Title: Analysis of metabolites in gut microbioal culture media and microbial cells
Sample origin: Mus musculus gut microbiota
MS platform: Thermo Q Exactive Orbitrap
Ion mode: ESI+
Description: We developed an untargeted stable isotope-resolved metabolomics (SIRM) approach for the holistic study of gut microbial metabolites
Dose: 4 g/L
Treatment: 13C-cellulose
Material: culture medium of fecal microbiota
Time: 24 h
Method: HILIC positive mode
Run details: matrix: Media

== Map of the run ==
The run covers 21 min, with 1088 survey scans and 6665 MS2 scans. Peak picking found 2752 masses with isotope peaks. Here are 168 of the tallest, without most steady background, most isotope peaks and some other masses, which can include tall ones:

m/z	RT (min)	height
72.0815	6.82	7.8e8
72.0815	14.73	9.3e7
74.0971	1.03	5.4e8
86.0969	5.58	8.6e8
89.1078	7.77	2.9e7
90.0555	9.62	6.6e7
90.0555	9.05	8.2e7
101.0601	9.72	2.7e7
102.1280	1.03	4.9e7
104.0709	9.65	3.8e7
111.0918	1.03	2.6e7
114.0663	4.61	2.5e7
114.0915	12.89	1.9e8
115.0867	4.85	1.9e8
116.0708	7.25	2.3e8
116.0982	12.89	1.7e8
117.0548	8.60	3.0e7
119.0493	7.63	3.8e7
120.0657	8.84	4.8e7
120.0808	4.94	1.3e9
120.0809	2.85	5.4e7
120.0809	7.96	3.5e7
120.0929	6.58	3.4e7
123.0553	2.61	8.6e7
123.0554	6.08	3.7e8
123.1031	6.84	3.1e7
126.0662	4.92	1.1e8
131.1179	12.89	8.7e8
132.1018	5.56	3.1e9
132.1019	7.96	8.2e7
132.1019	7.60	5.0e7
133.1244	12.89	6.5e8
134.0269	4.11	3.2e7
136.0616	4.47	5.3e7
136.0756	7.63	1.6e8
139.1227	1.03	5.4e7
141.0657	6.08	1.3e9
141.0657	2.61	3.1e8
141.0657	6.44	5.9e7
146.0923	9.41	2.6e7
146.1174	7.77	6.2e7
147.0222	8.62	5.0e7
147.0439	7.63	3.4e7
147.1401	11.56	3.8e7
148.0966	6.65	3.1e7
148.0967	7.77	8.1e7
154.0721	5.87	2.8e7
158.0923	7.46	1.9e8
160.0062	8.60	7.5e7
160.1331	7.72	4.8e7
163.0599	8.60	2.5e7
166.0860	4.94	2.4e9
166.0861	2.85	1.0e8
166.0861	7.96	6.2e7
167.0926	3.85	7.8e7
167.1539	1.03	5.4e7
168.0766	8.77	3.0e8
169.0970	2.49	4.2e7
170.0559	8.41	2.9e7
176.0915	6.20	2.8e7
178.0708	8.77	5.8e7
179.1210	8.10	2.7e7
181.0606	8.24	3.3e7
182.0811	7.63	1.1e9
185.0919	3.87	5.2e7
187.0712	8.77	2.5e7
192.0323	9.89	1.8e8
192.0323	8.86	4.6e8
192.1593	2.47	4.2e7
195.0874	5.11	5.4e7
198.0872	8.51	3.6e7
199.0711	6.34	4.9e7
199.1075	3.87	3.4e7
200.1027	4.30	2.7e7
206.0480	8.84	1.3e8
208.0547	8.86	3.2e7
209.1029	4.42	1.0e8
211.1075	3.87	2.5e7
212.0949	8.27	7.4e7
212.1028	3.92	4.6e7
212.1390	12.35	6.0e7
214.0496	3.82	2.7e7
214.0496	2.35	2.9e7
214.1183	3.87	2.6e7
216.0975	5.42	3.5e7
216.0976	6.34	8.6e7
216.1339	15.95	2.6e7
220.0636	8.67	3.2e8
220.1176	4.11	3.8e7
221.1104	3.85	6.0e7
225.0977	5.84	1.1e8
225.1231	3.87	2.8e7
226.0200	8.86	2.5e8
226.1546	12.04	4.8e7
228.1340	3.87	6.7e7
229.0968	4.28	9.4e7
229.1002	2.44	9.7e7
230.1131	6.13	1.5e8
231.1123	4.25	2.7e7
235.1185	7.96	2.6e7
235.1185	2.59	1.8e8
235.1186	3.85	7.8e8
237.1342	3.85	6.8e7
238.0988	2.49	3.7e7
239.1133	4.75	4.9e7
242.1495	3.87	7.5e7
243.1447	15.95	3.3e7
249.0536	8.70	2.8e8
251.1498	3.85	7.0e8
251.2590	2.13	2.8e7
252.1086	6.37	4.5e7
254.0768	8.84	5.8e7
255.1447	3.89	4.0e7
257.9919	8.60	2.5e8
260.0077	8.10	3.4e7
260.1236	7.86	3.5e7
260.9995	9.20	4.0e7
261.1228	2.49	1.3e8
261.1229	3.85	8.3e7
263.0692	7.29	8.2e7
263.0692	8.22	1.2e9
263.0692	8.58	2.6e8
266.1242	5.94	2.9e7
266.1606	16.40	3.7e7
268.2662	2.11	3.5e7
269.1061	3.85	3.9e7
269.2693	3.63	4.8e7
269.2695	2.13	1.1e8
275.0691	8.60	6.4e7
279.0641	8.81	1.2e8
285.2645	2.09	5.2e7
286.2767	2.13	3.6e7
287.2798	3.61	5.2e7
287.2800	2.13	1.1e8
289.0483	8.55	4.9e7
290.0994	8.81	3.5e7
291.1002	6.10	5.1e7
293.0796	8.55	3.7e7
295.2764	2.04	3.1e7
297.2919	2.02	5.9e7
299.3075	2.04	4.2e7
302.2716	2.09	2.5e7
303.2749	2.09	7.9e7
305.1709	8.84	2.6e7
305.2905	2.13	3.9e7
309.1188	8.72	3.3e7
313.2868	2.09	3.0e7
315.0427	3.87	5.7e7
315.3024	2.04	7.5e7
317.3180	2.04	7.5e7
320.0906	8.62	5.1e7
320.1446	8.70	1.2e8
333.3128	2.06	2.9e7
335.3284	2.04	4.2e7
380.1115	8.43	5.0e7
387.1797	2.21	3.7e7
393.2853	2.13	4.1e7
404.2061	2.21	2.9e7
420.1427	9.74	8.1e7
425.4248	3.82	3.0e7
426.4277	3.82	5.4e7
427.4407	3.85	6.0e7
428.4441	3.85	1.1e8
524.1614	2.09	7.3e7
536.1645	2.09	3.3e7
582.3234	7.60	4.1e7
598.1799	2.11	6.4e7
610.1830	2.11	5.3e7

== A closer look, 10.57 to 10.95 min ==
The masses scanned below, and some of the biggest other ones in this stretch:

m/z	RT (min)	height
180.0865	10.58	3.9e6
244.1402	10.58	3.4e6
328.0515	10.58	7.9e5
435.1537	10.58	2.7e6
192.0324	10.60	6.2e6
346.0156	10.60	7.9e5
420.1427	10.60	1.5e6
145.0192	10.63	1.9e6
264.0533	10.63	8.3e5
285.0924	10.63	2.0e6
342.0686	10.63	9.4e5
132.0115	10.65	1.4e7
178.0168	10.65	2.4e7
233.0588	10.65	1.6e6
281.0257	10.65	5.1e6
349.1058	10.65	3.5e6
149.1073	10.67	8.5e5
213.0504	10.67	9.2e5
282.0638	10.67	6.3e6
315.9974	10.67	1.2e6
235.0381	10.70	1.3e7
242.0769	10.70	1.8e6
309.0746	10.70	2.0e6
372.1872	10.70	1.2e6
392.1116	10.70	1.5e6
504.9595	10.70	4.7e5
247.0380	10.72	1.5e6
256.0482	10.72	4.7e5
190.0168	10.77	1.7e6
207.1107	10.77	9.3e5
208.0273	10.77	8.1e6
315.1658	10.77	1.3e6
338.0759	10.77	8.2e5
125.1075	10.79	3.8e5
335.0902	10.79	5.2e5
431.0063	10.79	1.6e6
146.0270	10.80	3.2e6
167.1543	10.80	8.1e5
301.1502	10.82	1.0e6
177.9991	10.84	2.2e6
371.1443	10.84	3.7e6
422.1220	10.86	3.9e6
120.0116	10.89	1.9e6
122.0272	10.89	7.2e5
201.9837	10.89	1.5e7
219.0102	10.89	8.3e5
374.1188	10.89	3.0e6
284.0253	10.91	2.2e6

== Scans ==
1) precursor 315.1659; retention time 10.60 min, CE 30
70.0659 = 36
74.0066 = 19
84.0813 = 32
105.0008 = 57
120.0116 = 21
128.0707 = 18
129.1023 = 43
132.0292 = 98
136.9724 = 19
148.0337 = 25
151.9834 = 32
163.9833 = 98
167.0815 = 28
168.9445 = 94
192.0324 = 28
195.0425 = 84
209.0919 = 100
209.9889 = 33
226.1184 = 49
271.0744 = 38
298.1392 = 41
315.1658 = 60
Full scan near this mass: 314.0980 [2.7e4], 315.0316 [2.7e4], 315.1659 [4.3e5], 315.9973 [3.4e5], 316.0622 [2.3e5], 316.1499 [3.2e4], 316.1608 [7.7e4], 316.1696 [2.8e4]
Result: Tentative composition C13H23N4O5+. Some main peaks are unassigned, so the spectrum may be mixed.

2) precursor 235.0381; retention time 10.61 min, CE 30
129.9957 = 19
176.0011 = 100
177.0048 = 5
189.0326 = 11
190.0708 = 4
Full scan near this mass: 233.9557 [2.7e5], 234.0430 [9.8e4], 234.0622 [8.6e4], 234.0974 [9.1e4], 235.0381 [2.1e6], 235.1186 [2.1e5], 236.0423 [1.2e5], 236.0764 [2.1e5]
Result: C7H11N2O5S+; most likely C7H10N2O5S as [M+H]+. No structure assigned. Confidence 0.97. Likely class: Carboxylic acids and derivatives.
Peak assignments:
- 129.9957 = C4H4NO2S+
- 176.0011 = C5H6NO4S+
- 189.0326 = C6H9N2O3S+

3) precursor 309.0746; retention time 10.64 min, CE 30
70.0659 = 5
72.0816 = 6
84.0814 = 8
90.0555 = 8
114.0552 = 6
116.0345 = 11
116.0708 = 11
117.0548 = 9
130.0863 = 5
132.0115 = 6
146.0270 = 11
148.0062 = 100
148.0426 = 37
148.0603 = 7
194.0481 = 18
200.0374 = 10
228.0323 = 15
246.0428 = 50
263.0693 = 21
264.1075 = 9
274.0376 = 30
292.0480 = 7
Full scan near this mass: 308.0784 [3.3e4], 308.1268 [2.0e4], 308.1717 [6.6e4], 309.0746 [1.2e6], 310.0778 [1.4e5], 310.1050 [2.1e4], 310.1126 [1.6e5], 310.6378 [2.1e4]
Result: C10H17N2O7S+; most likely C10H16N2O7S as [M+H]+. No structure assigned. Confidence 0.98. Likely class: Carboxylic acids and derivatives.
Peak assignments:
- 70.0659 = C4H8N+
- 72.0816 = C4H10N+
- 84.0814 = C5H10N+
- 90.0555 = C3H8NO2+
- 114.0552 = C5H8NO2+
- 116.0345 = C4H6NO3+
- 116.0708 = C5H10NO2+
- 117.0548 = C5H9O3+
- 130.0863 = C6H12NO2+
- 132.0115 = C4H6NO2S+
- 146.0270 = C5H8NO2S+
- 148.0062 = C4H6NO3S+
- 148.0426 = C5H10NO2S+
- 148.0603 = C5H10NO4+
- 194.0481 = C6H12NO4S+
- 200.0374 = C8H10NO3S+
- 228.0323 = C9H10NO4S+
- 246.0428 = C9H12NO5S+
- 263.0693 = C9H15N2O5S+
- 274.0376 = C10H12NO6S+
- 292.0480 = C10H14NO7S+

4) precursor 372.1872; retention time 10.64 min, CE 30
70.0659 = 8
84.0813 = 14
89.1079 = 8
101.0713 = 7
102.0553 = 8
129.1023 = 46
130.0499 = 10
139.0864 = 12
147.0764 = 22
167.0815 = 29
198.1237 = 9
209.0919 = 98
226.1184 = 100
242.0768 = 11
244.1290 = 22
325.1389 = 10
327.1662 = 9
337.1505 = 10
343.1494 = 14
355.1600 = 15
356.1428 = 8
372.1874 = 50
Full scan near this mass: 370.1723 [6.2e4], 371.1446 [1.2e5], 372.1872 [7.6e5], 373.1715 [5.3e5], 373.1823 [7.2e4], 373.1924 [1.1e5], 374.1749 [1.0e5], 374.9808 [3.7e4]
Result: Composition C15H26N5O6+; not identified further. Confidence 0.91.
Peak assignments:
- 70.0659 = C4H8N+
- 84.0813 = C5H10N+
- 89.1079 = C4H13N2+
- 101.0713 = C4H9N2O+
- 102.0553 = C4H8NO2+
- 129.1023 = C6H13N2O+
- 130.0499 = C5H8NO3+
- 139.0864 = C7H11N2O+
- 147.0764 = C5H11N2O3+
- 167.0815 = C8H11N2O2+
- 198.1237 = C9H16N3O2+
- 209.0919 = C10H13N2O3+
- 226.1184 = C10H16N3O3+
- 242.0768 = C9H12N3O5+
- 244.1290 = C10H18N3O4+
- 327.1662 = C14H23N4O5+
- 337.1505 = C15H21N4O5+
- 343.1494 = C13H21N5O6+•
- 372.1874 = C15H26N5O6+ (precursor)

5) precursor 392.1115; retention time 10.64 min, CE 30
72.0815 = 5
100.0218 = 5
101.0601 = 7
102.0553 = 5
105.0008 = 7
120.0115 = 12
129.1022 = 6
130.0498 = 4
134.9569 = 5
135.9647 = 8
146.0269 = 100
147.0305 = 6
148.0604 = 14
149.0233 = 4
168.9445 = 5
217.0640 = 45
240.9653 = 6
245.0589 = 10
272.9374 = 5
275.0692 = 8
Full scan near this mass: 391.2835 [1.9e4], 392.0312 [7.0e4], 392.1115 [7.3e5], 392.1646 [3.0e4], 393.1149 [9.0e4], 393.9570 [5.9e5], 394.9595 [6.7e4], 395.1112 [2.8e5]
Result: C14H22N3O8S+; most likely C14H21N3O8S as [M+H]+. No structure assigned. Confidence 0.90. Likely class: Carboxylic acids and derivatives.
Peak assignments:
- 72.0815 = C4H10N+
- 100.0218 = C4H6NS+
- 101.0601 = C5H9O2+
- 102.0553 = C4H8NO2+
- 105.0008 = C3H5O2S+
- 120.0115 = C3H6NO2S+
- 129.1022 = C6H13N2O+
- 130.0498 = C5H8NO3+
- 146.0269 = C5H8NO2S+
- 148.0604 = C5H10NO4+
- 149.0233 = C8H5O3+
- 168.9445 = C2HO7S+
- 217.0640 = C8H13N2O3S+
- 245.0589 = C9H13N2O4S+
- 275.0692 = C10H15N2O5S+

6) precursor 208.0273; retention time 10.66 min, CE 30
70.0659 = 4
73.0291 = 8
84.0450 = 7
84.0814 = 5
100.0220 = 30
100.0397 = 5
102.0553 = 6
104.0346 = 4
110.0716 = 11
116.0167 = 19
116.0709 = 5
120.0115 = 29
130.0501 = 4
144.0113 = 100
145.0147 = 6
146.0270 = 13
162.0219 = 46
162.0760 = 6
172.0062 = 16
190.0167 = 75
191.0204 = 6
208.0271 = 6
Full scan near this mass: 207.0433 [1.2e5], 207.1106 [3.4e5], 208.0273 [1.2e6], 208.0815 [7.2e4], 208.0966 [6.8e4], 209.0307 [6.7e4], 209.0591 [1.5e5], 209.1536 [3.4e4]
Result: Composition C6H10NO5S+; not identified further. Confidence 1.00. Likely class: Carboxylic acids and derivatives.
Peak assignments:
- 70.0659 = C4H8N+
- 73.0291 = C3H5O2+
- 84.0450 = C4H6NO+
- 84.0814 = C5H10N+
- 100.0220 = C4H6NS+
- 100.0397 = C4H6NO2+
- 102.0553 = C4H8NO2+
- 104.0346 = C3H6NO3+
- 116.0167 = C4H6NOS+
- 116.0709 = C5H10NO2+
- 120.0115 = C3H6NO2S+
- 130.0501 = C5H8NO3+
- 144.0113 = C5H6NO2S+
- 146.0270 = C5H8NO2S+
- 162.0219 = C5H8NO3S+
- 172.0062 = C6H6NO3S+
- 190.0167 = C6H8NO4S+
- 208.0271 = C6H10NO5S+ (precursor)

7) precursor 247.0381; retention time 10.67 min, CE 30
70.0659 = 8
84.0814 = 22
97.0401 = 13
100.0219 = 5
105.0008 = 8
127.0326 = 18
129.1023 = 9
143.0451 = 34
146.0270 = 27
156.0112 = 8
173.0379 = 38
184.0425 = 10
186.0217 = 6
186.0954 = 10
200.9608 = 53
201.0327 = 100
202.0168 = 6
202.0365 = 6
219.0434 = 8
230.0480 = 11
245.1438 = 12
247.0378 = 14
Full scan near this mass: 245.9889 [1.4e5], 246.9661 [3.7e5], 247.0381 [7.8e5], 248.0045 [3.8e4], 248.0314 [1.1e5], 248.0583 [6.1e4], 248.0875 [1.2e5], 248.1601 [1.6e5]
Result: C8H11N2O5S+; most likely C8H10N2O5S as [M+H]+. No structure assigned. Confidence 0.85.
Peak assignments:
- 70.0659 = C4H8N+
- 84.0814 = C5H10N+
- 97.0401 = C4H5N2O+
- 100.0219 = C4H6NS+
- 105.0008 = C3H5O2S+
- 127.0326 = C5H7N2S+
- 143.0451 = C5H7N2O3+
- 146.0270 = C5H8NO2S+
- 156.0112 = C6H6NO2S+
- 173.0379 = C6H9N2O2S+
- 186.0217 = C7H8NO3S+
- 201.0327 = C7H9N2O3S+
- 202.0168 = C7H8NO4S+
- 219.0434 = C7H11N2O4S+
- 247.0378 = C8H11N2O5S+ (precursor)

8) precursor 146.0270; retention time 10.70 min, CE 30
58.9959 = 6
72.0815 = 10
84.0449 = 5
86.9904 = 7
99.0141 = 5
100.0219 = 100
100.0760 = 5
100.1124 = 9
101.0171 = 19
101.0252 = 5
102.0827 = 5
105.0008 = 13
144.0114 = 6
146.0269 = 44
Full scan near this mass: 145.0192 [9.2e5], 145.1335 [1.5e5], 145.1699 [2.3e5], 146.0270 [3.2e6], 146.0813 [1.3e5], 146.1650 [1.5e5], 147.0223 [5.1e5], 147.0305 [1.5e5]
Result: Composition C5H8NO2S+; not identified further. Confidence 1.00. Likely class: Carboxylic acids and derivatives.
Structure candidates, most likely first:
- 2-methyl-4,5-dihydro-1,3-thiazole-4-carboxylic acid, CC1=NC(C(=O)O)CS1 as [M+H]+ 0.15
- N-acetyl-l-cysteine, CC(=O)NC(CS)C(=O)O as [M+H-H2O]+ 0.07
- 2-(ethynylamino)-3-sulfanylpropanoic acid, C#CNC(CS)C(=O)O as [M+H]+ 0.04
- 3,4-dihydro-2H-1,4-thiazine-3-carboxylic acid, O=C(O)C1CSC=CN1 as [M+H]+ (in silico) 0.03
- other 0.71
Peak assignments:
- 58.9959 = C2H3S+
- 84.0449 = C4H6NO+
- 86.9904 = C3H3OS+
- 100.0219 = C4H6NS+
- 105.0008 = C3H5O2S+
- 146.0269 = C5H8NO2S+ (precursor)

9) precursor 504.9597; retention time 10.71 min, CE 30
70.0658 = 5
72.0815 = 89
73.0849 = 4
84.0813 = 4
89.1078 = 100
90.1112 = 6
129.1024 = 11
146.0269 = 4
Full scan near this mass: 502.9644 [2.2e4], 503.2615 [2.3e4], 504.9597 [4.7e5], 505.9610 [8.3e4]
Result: Fragments with one fitting formula: 129.1024 C6H13N2O+, 89.1078 C4H13N2+, 72.0815 C4H10N+.

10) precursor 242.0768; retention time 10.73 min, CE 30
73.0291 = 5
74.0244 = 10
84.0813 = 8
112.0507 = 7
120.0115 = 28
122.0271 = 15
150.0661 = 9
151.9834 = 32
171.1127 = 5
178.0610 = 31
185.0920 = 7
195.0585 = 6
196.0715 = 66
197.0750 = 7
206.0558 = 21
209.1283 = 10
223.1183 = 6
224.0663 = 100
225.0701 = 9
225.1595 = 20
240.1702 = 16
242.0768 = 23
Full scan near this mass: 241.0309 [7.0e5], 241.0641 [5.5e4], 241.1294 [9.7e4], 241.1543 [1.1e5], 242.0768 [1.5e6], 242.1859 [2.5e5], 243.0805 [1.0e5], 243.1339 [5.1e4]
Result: Appears at about the same time as scan 4, whose fragments include this mass, so it may be a piece broken off in the ion source. Going by this scan only: C9H12N3O5+; most likely C9H11N3O5 as [M+H]+. No structure assigned. Confidence 0.98.
Peak assignments:
- 73.0291 = C3H5O2+
- 74.0244 = C2H4NO2+
- 84.0813 = C5H10N+
- 112.0507 = C4H6N3O+
- 150.0661 = C7H8N3O+
- 178.0610 = C8H8N3O2+
- 196.0715 = C8H10N3O3+
- 206.0558 = C9H8N3O3+
- 224.0663 = C9H10N3O4+
- 242.0768 = C9H12N3O5+ (precursor)

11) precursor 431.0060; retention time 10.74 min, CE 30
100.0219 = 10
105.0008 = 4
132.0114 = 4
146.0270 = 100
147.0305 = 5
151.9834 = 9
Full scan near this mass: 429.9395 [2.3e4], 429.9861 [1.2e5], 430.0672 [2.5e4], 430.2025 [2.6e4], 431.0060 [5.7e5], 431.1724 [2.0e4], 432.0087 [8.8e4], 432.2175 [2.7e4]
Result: Formula candidates: C11H15N2O12S2+ 0.18.

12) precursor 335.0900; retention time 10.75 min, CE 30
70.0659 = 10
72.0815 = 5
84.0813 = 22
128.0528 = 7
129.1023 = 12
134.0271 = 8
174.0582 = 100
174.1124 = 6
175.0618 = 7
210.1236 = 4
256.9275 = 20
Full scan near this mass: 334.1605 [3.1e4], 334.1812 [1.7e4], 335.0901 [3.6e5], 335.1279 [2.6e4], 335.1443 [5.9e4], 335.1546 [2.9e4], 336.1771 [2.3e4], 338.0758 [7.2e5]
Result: Formula candidates: C12H19N2O7S+ 0.20. Fragments with one fitting formula: 129.1023 C6H13N2O+, 84.0813 C5H10N+, 70.0659 C4H8N+. Commonly read as 84.0813 (lysine or pipecolate immonium), though other structures fit.

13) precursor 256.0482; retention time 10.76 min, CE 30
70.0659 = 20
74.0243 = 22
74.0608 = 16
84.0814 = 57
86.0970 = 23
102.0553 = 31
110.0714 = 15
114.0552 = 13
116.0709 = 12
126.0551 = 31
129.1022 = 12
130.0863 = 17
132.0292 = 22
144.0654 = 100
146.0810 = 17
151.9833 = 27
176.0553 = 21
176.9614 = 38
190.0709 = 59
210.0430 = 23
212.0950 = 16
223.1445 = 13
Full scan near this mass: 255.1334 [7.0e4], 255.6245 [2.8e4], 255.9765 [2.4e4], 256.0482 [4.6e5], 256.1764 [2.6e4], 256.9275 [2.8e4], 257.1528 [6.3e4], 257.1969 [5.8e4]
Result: Tentative composition C7H14NO7S+. Confidence 0.62.
Peak assignments:
- 70.0659 = C4H8N+
- 74.0243 = C2H4NO2+
- 74.0608 = C3H8NO+
- 84.0814 = C5H10N+
- 86.0970 = C5H12N+
- 102.0553 = C4H8NO2+
- 114.0552 = C5H8NO2+
- 116.0709 = C5H10NO2+
- 126.0551 = C6H8NO2+
- 130.0863 = C6H12NO2+
- 132.0292 = C4H6NO4+
- 144.0654 = C6H10NO3+
- 146.0810 = C6H12NO3+
- 151.9833 = C2H2NO7+
- 176.0553 = C6H10NO5+
- 190.0709 = C7H12NO5+
- 210.0430 = C6H12NO5S+

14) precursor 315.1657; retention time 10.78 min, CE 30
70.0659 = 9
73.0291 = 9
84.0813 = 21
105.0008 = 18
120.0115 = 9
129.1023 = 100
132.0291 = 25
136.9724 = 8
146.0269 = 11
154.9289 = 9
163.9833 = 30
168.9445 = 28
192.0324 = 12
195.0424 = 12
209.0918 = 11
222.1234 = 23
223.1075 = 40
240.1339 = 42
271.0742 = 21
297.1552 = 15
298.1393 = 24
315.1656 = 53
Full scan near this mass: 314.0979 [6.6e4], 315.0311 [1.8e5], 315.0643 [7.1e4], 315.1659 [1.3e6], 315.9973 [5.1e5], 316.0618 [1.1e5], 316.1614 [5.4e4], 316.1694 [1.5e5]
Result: Composition C13H23N4O5+; not identified further. Confidence 0.95.
Peak assignments:
- 70.0659 = C4H8N+
- 73.0291 = C3H5O2+
- 84.0813 = C5H10N+
- 129.1023 = C6H13N2O+
- 132.0291 = C4H6NO4+
- 209.0918 = C10H13N2O3+
- 222.1234 = C11H16N3O2+
- 223.1075 = C11H15N2O3+
- 240.1339 = C11H18N3O3+
- 297.1552 = C13H21N4O4+
- 298.1393 = C13H20N3O5+
- 315.1656 = C13H23N4O5+ (precursor)

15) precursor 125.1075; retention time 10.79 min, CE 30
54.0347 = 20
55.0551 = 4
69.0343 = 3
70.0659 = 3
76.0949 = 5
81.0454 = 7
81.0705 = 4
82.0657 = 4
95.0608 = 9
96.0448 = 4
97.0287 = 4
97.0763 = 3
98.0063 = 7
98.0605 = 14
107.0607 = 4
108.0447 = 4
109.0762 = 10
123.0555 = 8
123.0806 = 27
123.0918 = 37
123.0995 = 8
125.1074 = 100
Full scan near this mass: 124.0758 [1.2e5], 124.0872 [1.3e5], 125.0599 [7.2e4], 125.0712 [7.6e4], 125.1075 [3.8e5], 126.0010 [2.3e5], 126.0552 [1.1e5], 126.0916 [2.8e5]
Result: Tentative composition C7H13N2+.

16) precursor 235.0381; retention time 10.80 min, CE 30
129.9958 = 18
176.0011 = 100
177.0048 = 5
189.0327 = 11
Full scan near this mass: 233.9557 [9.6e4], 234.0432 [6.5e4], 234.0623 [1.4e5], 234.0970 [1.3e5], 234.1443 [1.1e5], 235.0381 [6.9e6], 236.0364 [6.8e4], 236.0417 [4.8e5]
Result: C7H11N2O5S+; most likely C7H10N2O5S as [M+H]+. No structure assigned. Confidence 0.97. Likely class: Carboxylic acids and derivatives.
Peak assignments:
- 129.9958 = C4H4NO2S+
- 176.0011 = C5H6NO4S+
- 189.0327 = C6H9N2O3S+

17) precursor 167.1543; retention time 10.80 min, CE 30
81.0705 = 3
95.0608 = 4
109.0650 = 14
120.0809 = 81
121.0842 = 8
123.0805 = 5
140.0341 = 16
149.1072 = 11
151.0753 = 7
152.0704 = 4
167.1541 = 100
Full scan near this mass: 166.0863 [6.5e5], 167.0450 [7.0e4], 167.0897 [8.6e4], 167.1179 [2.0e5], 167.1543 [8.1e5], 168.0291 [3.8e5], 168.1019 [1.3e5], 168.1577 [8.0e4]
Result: Tentative composition C10H19N2+. This spectrum alone may not be enough to confirm it.

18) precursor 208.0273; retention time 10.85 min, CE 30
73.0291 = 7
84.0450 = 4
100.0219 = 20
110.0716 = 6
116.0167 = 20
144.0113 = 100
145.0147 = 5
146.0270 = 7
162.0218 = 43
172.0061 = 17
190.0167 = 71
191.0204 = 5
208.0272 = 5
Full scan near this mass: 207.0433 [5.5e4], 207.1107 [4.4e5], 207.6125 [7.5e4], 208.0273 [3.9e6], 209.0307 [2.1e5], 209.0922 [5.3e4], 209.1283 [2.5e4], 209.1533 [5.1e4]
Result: Composition C6H10NO5S+; not identified further. Confidence 1.00. Likely class: Carboxylic acids and derivatives.
Peak assignments:
- 73.0291 = C3H5O2+
- 84.0450 = C4H6NO+
- 100.0219 = C4H6NS+
- 116.0167 = C4H6NOS+
- 144.0113 = C5H6NO2S+
- 146.0270 = C5H8NO2S+
- 162.0218 = C5H8NO3S+
- 172.0061 = C6H6NO3S+
- 190.0167 = C6H8NO4S+
- 208.0272 = C6H10NO5S+ (precursor)

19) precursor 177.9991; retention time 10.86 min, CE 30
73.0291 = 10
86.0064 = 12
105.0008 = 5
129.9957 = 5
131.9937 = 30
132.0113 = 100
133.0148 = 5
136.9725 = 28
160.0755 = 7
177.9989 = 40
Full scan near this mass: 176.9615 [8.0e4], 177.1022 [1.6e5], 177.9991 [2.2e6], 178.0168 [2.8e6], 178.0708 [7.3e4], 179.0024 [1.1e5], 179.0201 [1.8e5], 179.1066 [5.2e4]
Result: Composition C5H8NO2S2+; not identified further. May be an in-source fragment. Confidence 0.92.
Peak assignments:
- 73.0291 = C3H5O2+
- 86.0064 = C3H4NS+
- 105.0008 = C3H5O2S+
- 129.9957 = C4H4NO2S+
- 131.9937 = C4H6NS2+
- 132.0113 = C4H6NO2S+
- 136.9725 = C3H5O2S2+
- 177.9989 = C5H8NO2S2+ (precursor)

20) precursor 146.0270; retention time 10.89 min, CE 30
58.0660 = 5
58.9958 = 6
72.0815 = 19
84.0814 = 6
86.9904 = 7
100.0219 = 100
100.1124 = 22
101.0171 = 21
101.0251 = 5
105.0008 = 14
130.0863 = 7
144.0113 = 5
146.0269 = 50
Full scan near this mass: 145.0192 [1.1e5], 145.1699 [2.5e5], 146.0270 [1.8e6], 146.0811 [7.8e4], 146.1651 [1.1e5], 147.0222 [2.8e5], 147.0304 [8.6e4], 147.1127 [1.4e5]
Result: Composition C5H8NO2S+; not identified further. Confidence 1.00. Likely class: Carboxylic acids and derivatives.
Structure candidates, most likely first:
- 2-methyl-4,5-dihydro-1,3-thiazole-4-carboxylic acid, CC1=NC(C(=O)O)CS1 as [M+H]+ 0.15
- N-acetyl-l-cysteine, CC(=O)NC(CS)C(=O)O as [M+H-H2O]+ 0.07
- 2-(ethynylamino)-3-sulfanylpropanoic acid, C#CNC(CS)C(=O)O as [M+H]+ 0.04
- 3,4-dihydro-2H-1,4-thiazine-3-carboxylic acid, O=C(O)C1CSC=CN1 as [M+H]+ (in silico) 0.03
- other 0.71
Peak assignments:
- 58.0660 = C3H8N+
- 58.9958 = C2H3S+
- 86.9904 = C3H3OS+
- 100.0219 = C4H6NS+
- 105.0008 = C3H5O2S+
- 146.0269 = C5H8NO2S+ (precursor)

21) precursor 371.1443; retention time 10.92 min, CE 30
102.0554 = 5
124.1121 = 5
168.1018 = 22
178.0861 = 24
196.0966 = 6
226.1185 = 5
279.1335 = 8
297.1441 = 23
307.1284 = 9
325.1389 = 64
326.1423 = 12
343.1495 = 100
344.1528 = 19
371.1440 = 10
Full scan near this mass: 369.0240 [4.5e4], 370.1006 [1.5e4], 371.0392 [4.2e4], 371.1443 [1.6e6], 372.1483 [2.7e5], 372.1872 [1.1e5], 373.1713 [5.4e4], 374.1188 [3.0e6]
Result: Best formula C16H22N2O8 as [M+H]+; not identified further.
Peak assignments:
- 102.0554 = C4H8NO2+
- 124.1121 = C8H14N+
- 168.1018 = C9H14NO2+
- 178.0861 = C10H12NO2+
- 196.0966 = C10H14NO3+
- 279.1335 = C14H19N2O4+
- 297.1441 = C14H21N2O5+
- 307.1284 = C15H19N2O5+
- 325.1389 = C15H21N2O6+
- 343.1495 = C15H23N2O7+
- 371.1440 = C16H23N2O8+ (precursor)

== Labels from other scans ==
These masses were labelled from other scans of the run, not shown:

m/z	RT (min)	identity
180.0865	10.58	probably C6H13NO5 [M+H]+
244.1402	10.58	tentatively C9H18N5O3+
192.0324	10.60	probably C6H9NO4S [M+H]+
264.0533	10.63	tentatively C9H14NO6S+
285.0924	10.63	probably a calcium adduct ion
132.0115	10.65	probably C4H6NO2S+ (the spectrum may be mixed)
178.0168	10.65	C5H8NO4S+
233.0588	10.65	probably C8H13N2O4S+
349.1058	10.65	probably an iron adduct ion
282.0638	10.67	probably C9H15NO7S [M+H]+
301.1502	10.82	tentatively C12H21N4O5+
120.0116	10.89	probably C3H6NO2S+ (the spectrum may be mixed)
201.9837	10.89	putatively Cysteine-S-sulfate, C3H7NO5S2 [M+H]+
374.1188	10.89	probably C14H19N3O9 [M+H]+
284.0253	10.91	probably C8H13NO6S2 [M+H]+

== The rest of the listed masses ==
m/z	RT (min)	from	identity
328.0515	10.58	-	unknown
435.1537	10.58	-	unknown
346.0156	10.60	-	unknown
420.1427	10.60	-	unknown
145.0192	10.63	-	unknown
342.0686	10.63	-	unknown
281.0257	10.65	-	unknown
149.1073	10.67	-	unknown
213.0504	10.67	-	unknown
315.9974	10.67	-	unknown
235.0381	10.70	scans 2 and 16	probably C7H10N2O5S [M+H]+
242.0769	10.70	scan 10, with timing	C9H12N3O5+, probably an in-source fragment of the molecule that gives 372.1872 (C15H26N5O6+)
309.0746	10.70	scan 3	probably C10H16N2O7S [M+H]+
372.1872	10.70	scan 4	C15H26N5O6+
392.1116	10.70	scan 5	probably C14H21N3O8S [M+H]+
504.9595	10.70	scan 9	unknown
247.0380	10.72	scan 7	probably C8H10N2O5S [M+H]+
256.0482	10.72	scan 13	tentatively C7H14NO7S+
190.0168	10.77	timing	probably an in-source fragment of the molecule that gives 208.0273 (C6H10NO5S+)
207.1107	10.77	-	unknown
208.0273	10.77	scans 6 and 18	C6H10NO5S+
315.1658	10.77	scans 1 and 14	tentatively C13H23N4O5+ (the spectrum may be mixed)
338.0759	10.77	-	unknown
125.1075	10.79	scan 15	tentatively C7H13N2+
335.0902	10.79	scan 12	unknown
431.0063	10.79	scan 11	unknown
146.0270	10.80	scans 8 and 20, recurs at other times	C5H8NO2S+ (perhaps background, or a peak's tail)
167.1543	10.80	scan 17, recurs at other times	tentatively C10H19N2+ (perhaps background, or a peak's tail)
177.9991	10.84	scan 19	C5H8NO2S2+
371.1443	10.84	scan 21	probably C16H22N2O8 [M+H]+
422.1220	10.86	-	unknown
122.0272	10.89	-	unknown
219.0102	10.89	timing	probably [M+NH4]+ of the molecule that gives 201.9837 (putatively Cysteine-S-sulfate)

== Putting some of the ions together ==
- At 10.89 min, 2 masses probably come from one molecule, putatively Cysteine-S-sulfate (C3H7NO5S2): 201.9837 [M+H]+ and 219.0102 [M+NH4]+.